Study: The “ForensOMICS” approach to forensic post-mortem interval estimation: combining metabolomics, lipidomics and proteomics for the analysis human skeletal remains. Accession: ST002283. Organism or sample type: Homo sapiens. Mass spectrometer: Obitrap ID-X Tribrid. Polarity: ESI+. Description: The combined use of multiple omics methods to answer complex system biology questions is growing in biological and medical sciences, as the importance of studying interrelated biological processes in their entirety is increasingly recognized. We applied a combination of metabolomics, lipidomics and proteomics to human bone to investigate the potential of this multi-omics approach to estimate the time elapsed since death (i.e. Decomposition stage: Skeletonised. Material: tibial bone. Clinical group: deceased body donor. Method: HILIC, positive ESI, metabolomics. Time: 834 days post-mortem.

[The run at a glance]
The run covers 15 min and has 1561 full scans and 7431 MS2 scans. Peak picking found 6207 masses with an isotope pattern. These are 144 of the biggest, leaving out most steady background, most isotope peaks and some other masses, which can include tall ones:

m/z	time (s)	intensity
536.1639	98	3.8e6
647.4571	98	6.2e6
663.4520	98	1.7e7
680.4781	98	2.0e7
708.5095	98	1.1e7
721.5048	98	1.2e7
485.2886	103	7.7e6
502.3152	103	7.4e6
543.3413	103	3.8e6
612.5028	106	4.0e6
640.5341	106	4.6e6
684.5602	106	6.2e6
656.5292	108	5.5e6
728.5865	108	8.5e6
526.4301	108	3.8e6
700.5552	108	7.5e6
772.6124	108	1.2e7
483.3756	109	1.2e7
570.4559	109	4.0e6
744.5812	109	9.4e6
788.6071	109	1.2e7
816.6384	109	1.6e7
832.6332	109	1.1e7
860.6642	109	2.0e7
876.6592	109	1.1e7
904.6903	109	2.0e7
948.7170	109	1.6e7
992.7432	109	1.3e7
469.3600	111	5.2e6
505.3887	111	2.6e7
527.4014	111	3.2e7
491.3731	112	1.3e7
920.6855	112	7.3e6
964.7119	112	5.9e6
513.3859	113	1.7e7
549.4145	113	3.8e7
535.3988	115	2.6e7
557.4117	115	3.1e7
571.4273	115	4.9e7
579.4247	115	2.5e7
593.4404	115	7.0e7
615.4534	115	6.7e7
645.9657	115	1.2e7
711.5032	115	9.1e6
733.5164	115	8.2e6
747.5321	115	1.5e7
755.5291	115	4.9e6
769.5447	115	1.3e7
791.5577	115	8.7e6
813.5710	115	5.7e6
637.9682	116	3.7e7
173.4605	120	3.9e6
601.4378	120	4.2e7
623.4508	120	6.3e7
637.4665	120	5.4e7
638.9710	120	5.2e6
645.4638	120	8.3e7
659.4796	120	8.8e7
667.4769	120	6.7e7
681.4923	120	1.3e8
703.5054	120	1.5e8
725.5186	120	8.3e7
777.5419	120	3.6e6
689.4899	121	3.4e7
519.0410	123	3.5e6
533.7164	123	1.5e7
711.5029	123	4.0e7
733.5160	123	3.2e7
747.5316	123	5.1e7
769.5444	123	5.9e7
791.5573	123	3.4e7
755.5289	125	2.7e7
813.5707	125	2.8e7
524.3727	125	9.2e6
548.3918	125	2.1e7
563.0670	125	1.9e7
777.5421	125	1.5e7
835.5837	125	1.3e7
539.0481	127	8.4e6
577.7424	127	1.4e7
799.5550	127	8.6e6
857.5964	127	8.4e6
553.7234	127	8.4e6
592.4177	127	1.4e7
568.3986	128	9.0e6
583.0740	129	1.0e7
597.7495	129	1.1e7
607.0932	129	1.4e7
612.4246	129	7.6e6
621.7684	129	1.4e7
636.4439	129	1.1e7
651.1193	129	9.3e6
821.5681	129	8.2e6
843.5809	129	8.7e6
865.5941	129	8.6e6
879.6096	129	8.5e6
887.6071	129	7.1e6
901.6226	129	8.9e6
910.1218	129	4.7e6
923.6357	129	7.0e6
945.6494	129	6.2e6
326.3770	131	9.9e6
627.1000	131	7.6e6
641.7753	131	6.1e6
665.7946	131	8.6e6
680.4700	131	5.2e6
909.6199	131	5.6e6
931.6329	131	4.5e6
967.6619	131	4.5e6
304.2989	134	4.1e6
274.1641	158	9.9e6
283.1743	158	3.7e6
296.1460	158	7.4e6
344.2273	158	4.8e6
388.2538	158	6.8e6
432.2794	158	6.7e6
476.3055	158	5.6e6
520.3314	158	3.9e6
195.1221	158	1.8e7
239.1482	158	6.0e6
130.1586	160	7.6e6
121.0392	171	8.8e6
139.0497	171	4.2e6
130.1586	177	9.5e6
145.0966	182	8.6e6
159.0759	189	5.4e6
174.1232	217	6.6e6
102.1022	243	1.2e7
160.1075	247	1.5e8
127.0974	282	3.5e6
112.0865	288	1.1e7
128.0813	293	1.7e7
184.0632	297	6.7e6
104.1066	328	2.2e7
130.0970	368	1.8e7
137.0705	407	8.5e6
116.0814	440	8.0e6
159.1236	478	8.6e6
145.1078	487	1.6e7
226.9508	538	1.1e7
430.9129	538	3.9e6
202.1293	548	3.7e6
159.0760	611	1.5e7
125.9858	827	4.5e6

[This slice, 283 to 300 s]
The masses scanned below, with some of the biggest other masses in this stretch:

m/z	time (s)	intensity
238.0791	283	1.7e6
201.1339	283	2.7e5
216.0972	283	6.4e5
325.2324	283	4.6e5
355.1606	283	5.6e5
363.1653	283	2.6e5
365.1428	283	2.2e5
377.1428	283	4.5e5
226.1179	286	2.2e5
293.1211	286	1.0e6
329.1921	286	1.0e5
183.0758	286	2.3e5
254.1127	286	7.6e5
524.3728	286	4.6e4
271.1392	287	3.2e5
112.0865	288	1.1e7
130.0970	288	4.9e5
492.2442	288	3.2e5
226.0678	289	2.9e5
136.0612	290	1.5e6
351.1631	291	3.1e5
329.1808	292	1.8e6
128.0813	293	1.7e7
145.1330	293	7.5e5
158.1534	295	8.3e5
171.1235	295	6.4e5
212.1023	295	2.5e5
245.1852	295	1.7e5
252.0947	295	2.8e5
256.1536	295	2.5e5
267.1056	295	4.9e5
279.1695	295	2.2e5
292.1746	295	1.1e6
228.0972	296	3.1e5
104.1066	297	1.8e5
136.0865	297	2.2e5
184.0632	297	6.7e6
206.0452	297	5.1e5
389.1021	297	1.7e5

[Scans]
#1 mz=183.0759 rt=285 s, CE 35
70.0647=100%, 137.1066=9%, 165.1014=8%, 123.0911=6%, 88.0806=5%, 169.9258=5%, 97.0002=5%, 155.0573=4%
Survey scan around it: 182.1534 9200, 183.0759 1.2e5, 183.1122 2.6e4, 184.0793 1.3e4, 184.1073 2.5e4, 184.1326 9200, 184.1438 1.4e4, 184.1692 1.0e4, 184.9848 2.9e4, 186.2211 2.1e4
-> C8H11N2O3+; most likely C8H10N2O3 as [M+H]+. No structure assigned. Confidence 0.84.
Assigned peaks:
70.0647: C4H8N+
Candidates for C8H10N2O3 [M+H]+, with the chance of each:
2-[(2S)-pyrrolidin-2-yl]-1,3-oxazole-4-carboxylic acid, O=C(O)c1coc(C2CCCN2)n1 (25%)
something else (75%)

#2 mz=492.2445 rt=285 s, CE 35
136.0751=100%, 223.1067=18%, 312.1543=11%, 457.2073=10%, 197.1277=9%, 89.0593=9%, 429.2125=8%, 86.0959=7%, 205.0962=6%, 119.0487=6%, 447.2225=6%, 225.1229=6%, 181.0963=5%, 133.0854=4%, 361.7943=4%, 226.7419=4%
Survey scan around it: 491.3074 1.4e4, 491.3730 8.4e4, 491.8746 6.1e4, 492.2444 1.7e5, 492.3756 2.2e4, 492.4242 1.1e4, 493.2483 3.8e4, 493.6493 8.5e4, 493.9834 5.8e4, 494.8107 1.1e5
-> C23H34N5O7+; most likely C23H33N5O7 as [M+H]+. No structure assigned. Confidence 0.88. Class: Polypeptides.
Assigned peaks:
86.0959: C5H12N+
89.0593: C4H9O2+
119.0487: C8H7O+
136.0751: C8H10NO+
181.0963: C9H13N2O2+
197.1277: C10H17N2O2+
205.0962: C11H13N2O2+
223.1067: C11H15N2O3+
225.1229: C11H17N2O3+
312.1543: C14H22N3O5+
429.2125: C22H29N4O5+
447.2225: C22H31N4O6+
457.2073: C23H29N4O6+
Candidates for C23H33N5O7 [M+H]+, with the chance of each:
CC(C)CC(NC(=O)C1CCC(=O)N1)C(=O)NC(CO)C(=O)NC(Cc1ccc(O)cc1)C(N)=O (in silico) (14%)
something else (86%)

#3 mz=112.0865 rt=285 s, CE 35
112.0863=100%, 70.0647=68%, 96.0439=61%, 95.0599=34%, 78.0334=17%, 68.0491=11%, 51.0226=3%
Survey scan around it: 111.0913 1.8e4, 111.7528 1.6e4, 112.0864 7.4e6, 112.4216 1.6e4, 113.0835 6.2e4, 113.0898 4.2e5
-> C5H10N3+; most likely C5H9N3 as [M+H]+. No structure assigned. Confidence 0.74.
Assigned peaks:
51.0226: C4H3+
68.0491: C4H6N+
70.0647: C4H8N+
95.0599: C5H7N2+
112.0863: precursor
Candidates for C5H9N3 [M+H]+, with the chance of each:
2,5-dihydropyrrole-1-carboximidamide, N=C(N)N1CC=CC1 (29%)
5-imino-3,4-dihydro-2H-pyridin-6-amine, N=C1CCCN=C1N (6%)
something else (65%)

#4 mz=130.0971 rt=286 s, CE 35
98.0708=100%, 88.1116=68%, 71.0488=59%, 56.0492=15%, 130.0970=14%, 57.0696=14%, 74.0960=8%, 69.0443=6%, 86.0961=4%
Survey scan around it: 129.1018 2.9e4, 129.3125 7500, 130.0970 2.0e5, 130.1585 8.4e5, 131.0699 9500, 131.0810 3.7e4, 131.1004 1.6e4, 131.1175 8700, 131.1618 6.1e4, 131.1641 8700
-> C5H12N3O+; most likely C5H11N3O as [M+H]+. No structure assigned. Confidence 0.88. The spectrum may be mixed.
Assigned peaks:
56.0492: C3H6N+
57.0696: C4H9+
69.0443: C3H5N2+
71.0488: C4H7O+
74.0960: C4H12N+
98.0708: C4H8N3+
130.0970: precursor
Candidates for C5H11N3O [M+H]+, with the chance of each:
5-(methoxymethyl)-4,5-dihydro-1H-imidazol-2-amine, COCC1CN=C(N)N1 (13%)
1-azido-4-methoxybutane, COCCCCN=[N+]=[N-] (7%)
something else (80%)

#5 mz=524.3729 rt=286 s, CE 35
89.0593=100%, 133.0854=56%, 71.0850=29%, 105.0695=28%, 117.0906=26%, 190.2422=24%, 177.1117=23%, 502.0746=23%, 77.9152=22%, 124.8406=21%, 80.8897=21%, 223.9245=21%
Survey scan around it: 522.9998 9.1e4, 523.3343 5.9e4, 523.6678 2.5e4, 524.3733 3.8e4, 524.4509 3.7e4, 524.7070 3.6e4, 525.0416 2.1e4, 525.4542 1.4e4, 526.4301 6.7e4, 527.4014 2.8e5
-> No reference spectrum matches. No formula scored well. The spectrum may be mixed.

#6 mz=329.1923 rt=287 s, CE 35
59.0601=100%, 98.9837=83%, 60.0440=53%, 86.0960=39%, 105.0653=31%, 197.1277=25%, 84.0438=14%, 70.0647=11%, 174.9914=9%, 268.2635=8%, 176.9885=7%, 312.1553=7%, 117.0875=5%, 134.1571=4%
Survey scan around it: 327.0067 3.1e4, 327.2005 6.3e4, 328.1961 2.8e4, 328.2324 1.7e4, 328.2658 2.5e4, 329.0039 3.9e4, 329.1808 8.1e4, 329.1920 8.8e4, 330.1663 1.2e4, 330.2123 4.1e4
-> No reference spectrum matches. No formula scored well. The spectrum may be mixed.

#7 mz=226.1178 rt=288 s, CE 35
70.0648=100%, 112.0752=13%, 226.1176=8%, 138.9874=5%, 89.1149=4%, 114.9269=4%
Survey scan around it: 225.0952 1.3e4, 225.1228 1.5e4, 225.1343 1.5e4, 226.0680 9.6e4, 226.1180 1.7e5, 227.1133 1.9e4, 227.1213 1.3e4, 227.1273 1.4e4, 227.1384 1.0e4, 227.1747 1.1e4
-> Ion formula probably C10H16N3O3+. Confidence 0.69.
Assigned peaks:
70.0648: C4H8N+
112.0752: C6H10NO+
226.1176: precursor

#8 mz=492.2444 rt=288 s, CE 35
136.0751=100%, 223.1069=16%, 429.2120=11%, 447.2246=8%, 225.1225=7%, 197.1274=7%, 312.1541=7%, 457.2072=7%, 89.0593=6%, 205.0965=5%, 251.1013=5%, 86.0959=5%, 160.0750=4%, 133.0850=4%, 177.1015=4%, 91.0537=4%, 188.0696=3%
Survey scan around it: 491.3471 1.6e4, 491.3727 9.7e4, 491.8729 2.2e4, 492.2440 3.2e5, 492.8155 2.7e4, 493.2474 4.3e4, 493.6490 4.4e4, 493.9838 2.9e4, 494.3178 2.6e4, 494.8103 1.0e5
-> C23H34N5O7+; most likely C23H33N5O7 as [M+H]+. No structure assigned. Confidence 0.89. Class: Polypeptides.
Assigned peaks:
86.0959: C5H12N+
89.0593: C4H9O2+
136.0751: C8H10NO+
160.0750: C10H10NO+
197.1274: C10H17N2O2+
205.0965: C11H13N2O2+
223.1069: C11H15N2O3+
225.1225: C11H17N2O3+
251.1013: C12H15N2O4+
312.1541: C14H22N3O5+
429.2120: C22H29N4O5+
457.2072: C23H29N4O6+
Candidates for C23H33N5O7 [M+H]+, with the chance of each:
CC(C)CC(NC(=O)C1CCC(=O)N1)C(=O)NC(CO)C(=O)NC(Cc1ccc(O)cc1)C(N)=O (in silico) (14%)
something else (86%)

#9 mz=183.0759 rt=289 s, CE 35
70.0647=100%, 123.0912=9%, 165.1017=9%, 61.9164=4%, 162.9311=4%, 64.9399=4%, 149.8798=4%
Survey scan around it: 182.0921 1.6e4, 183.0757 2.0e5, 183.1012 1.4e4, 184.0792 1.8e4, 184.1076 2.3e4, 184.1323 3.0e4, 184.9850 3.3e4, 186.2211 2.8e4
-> C8H11N2O3+; most likely C8H10N2O3 as [M+H]+. No structure assigned. Confidence 0.84.
Assigned peaks:
70.0647: C4H8N+
Candidates for C8H10N2O3 [M+H]+, with the chance of each:
2-[(2S)-pyrrolidin-2-yl]-1,3-oxazole-4-carboxylic acid, O=C(O)c1coc(C2CCCN2)n1 (25%)
something else (75%)

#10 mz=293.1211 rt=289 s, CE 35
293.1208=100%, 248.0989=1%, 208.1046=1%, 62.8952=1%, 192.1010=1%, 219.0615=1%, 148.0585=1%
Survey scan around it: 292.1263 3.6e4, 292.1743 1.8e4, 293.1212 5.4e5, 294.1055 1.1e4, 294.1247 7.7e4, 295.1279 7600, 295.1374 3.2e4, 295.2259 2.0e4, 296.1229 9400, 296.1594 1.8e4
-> Ion formula probably C11H18N4NaO4+. A better scan would help confirm this. Confidence 0.80.
Assigned peaks:
208.1046: C8H15N3NaO2+
248.0989: C10H15N3NaO3+
293.1208: precursor

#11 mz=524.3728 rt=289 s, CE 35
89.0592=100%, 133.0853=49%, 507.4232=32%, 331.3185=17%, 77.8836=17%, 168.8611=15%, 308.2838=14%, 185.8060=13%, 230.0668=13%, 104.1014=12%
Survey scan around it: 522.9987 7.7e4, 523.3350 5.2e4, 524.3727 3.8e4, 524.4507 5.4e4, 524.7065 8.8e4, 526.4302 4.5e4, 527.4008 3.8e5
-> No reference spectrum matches. No formula scored well. The spectrum may be mixed.

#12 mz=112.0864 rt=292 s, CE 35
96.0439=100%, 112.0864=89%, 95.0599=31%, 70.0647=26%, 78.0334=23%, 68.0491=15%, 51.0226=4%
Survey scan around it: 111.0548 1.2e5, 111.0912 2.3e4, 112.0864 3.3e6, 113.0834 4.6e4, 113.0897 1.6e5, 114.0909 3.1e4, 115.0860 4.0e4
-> The ion is C5H10N3+. May be an in-source fragment.

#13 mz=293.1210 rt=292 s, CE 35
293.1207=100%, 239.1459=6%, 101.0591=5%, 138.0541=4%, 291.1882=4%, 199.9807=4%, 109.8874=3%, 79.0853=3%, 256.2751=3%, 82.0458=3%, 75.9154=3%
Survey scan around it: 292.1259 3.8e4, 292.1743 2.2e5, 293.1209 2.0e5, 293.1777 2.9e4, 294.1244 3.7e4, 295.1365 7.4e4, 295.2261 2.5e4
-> Ion formula probably C11H18N4NaO4+. A better scan would help confirm this.

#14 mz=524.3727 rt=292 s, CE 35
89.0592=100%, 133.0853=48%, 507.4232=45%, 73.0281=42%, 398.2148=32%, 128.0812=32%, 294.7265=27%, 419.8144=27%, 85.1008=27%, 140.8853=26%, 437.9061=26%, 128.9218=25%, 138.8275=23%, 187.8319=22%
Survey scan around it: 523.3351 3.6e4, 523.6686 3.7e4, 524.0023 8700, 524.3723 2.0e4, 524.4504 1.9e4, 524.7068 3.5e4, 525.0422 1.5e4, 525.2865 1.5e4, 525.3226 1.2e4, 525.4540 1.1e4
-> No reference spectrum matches. No formula scored well. The spectrum may be mixed.

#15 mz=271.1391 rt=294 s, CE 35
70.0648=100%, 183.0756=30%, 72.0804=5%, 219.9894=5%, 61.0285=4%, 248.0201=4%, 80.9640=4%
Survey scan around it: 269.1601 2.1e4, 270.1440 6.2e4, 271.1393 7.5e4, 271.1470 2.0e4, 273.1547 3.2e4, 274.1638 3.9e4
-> Ion formula probably C11H19N4O4+. Confidence 0.70.
Assigned peaks:
61.0285: C2H5O2+
70.0648: C4H8N+
72.0804: C4H10N+
183.0756: C8H11N2O3+

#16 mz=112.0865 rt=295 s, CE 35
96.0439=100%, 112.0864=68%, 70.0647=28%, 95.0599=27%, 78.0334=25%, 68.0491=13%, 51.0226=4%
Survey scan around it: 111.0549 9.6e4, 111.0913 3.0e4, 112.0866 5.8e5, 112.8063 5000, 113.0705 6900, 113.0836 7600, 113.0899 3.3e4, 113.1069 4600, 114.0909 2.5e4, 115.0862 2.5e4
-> The ion is C5H10N3+. May be an in-source fragment.

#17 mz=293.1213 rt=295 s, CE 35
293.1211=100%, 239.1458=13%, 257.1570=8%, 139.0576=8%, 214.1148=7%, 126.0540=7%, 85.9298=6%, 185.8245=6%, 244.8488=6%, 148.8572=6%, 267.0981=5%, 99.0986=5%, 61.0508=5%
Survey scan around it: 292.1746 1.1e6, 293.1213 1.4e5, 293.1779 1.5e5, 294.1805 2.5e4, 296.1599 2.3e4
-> Ion formula probably C11H18N4NaO4+. A better scan would help confirm this. The spectrum may be mixed.

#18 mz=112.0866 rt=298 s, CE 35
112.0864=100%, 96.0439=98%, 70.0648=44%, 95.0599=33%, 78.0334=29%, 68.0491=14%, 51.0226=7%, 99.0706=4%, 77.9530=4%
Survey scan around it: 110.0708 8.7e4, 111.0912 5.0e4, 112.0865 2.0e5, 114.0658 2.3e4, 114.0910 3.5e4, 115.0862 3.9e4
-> The ion is C5H10N3+. May be an in-source fragment.

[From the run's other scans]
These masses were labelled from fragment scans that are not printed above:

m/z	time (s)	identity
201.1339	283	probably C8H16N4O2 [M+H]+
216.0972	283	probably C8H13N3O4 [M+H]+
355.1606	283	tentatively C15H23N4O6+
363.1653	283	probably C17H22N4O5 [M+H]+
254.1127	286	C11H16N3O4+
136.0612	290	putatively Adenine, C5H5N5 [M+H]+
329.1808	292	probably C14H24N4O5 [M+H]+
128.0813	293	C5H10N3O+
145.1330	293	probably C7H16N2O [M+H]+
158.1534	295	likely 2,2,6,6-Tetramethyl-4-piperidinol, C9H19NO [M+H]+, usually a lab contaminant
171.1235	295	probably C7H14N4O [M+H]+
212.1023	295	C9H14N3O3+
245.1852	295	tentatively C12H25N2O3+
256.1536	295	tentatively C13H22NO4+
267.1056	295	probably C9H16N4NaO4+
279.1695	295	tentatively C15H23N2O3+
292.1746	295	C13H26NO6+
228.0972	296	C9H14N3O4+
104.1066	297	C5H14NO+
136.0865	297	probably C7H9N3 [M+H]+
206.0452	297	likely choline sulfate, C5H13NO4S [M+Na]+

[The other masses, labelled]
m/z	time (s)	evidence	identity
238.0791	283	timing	probably [M+Na]+ of the molecule that gives 216.0972 (C8H13N3O4)
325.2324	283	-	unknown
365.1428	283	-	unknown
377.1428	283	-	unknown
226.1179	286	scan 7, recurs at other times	tentatively C10H16N3O3+ (perhaps background, or a peak's tail)
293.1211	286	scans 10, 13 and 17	tentatively C11H18N4NaO4+
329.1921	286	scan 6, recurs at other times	unknown (perhaps background, or a peak's tail)
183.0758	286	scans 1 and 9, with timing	C8H11N2O3+, probably an in-source fragment of the molecule that gives 271.1392 (tentatively C11H19N4O4+)
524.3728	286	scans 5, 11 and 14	unknown
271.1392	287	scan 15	tentatively C11H19N4O4+
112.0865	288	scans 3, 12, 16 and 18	probably C5H9N3 [M+H]+
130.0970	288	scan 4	probably C5H11N3O [M+H]+ (the spectrum may be mixed)
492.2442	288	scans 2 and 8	probably C23H33N5O7 [M+H]+
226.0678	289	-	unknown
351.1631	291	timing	probably [M+Na]+ of the molecule that gives 329.1808 (C14H24N4O5)
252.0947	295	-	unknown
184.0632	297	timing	probably [M+H]+ of the molecule that gives 206.0452 (likely choline sulfate)
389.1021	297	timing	probably [2M+Na]+ of the molecule that gives 206.0452 (likely choline sulfate)

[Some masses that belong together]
- At 283 s, 2 masses probably come from one molecule, C8H13N3O4: 216.0972 [M+H]+ and 238.0791 [M+Na]+.
- At 292 s, 2 masses probably come from one molecule, C14H24N4O5: 329.1808 [M+H]+ and 351.1631 [M+Na]+.
- At 297 s, 3 masses probably come from one molecule, likely choline sulfate (C5H13NO4S): 206.0452 [M+Na]+, 184.0632 [M+H]+ and 389.1021 [2M+Na]+.